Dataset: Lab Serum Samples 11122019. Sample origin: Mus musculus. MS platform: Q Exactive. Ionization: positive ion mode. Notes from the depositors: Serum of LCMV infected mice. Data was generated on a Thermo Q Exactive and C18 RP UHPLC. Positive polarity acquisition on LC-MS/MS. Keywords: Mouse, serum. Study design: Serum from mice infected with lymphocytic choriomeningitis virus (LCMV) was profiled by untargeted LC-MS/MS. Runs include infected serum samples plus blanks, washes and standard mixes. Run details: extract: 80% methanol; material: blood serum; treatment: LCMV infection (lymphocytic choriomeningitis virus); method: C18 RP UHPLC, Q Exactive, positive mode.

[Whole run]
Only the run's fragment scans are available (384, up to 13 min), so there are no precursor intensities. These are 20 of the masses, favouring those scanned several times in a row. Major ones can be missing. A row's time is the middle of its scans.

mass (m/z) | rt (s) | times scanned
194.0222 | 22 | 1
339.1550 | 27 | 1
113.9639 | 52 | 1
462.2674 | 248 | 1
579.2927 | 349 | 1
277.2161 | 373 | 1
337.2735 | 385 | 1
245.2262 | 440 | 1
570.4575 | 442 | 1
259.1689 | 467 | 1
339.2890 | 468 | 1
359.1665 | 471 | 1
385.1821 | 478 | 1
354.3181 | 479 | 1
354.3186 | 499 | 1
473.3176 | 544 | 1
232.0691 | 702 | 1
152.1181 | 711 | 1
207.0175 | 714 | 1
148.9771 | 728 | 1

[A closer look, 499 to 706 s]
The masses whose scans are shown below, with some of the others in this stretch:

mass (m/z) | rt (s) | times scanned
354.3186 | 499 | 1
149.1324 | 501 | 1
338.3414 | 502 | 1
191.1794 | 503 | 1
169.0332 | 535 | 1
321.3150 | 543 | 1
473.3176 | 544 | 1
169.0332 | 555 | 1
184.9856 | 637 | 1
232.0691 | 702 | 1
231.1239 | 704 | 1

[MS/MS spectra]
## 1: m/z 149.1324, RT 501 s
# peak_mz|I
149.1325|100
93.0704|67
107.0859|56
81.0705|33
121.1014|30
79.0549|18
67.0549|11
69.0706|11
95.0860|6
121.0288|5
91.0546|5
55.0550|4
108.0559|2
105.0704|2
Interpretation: Ion formula C11H17+; adduct and structure open. Estimated probability 1.00.
Annotated peaks: 55.0550 C4H7+ (loss of C7H10) | 67.0549 C5H7+ (loss of C6H10) | 69.0706 C5H9+ (loss of C6H8) | 79.0549 C6H7+ (loss of C5H10) | 81.0705 C6H9+ (loss of C5H8) | 91.0546 C7H7+ (loss of C4H10) | 93.0704 C7H9+ (loss of C4H8) | 95.0860 C7H11+ (loss of C4H6) | 107.0859 C8H11+ (loss of C3H6) | 121.1014 C9H13+ (loss of C2H4) | 149.1325 C11H17+ (precursor)

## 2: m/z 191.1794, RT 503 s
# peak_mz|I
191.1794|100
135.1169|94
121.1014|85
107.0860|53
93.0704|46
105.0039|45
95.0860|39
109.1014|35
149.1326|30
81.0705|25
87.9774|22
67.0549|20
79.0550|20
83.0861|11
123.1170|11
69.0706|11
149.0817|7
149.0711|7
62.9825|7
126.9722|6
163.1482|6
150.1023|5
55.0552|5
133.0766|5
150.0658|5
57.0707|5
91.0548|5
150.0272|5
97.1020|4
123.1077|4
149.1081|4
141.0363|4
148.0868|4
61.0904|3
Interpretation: Ion formula C14H23+; adduct and structure open. Estimated probability 1.00.
Annotated peaks: 55.0552 C4H7+ | 57.0707 C4H9+ | 67.0549 C5H7+ | 69.0706 C5H9+ | 79.0550 C6H7+ | 81.0705 C6H9+ | 83.0861 C6H11+ | 91.0548 C7H7+ | 93.0704 C7H9+ (loss of C7H14) | 95.0860 C7H11+ (loss of C7H12) | 97.1020 C7H13+ (loss of C7H10) | 107.0860 C8H11+ (loss of C6H12) | 109.1014 C8H13+ (loss of C6H10) | 121.1014 C9H13+ (loss of C5H10) | 123.1170 C9H15+ (loss of C5H8) | 135.1169 C10H15+ (loss of C4H8) | 149.1326 C11H17+ (loss of C3H6) | 163.1482 C12H19+ (loss of C2H4) | 191.1794 C14H23+ (precursor)

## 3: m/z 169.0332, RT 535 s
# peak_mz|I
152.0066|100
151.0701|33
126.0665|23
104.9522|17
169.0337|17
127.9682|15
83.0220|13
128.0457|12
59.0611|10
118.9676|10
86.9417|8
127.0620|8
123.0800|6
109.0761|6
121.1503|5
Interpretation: Likely formula C3H6N4O3 ([M+Na]+, ion C3H6N4NaO3+). Estimated probability 0.91. Class: Organic carbonic acids and derivatives.
Annotated peaks: 152.0066 C3H3N3NaO3+ (loss of NH3) | 169.0337 C3H6N4NaO3+ (precursor)
Possible structures for C3H6N4O3 [M+Na]+ (probability): Triuret, NC(=O)NC(=O)NC(N)=O (0.42) | something else (0.58)

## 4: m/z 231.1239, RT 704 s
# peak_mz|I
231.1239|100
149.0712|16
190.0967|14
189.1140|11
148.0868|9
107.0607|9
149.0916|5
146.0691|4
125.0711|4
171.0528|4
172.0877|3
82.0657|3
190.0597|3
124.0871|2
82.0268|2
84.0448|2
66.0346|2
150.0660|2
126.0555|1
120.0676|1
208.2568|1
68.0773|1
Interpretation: Ion formula C12H15N4O+; adduct and structure open. Estimated probability 1.00.
Annotated peaks: 66.0346 C4H4N+ | 82.0657 C5H8N+ | 84.0448 C4H6NO+ | 107.0607 C6H7N2+ | 124.0871 C6H10N3+ | 125.0711 C6H9N2O+ | 148.0868 C8H10N3+ (loss of C4H5NO) | 149.0712 C8H9N2O+ (loss of C4H6N2) | 150.0660 C7H8N3O+ (loss of C5H7N) | 172.0877 C10H10N3+ (loss of C2H5NO) | 189.1140 C10H13N4+ (loss of C2H2O) | 231.1239 C12H15N4O+ (precursor)

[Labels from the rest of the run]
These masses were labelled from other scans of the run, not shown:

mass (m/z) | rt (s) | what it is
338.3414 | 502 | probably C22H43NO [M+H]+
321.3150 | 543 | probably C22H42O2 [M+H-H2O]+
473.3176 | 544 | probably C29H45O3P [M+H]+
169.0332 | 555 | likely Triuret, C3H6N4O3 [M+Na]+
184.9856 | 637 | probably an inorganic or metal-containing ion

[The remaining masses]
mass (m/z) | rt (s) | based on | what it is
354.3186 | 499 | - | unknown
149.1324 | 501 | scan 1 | C11H17+
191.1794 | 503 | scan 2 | C14H23+
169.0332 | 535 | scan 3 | probably C3H6N4O3 [M+Na]+
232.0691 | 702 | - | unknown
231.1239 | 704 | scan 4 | C12H15N4O+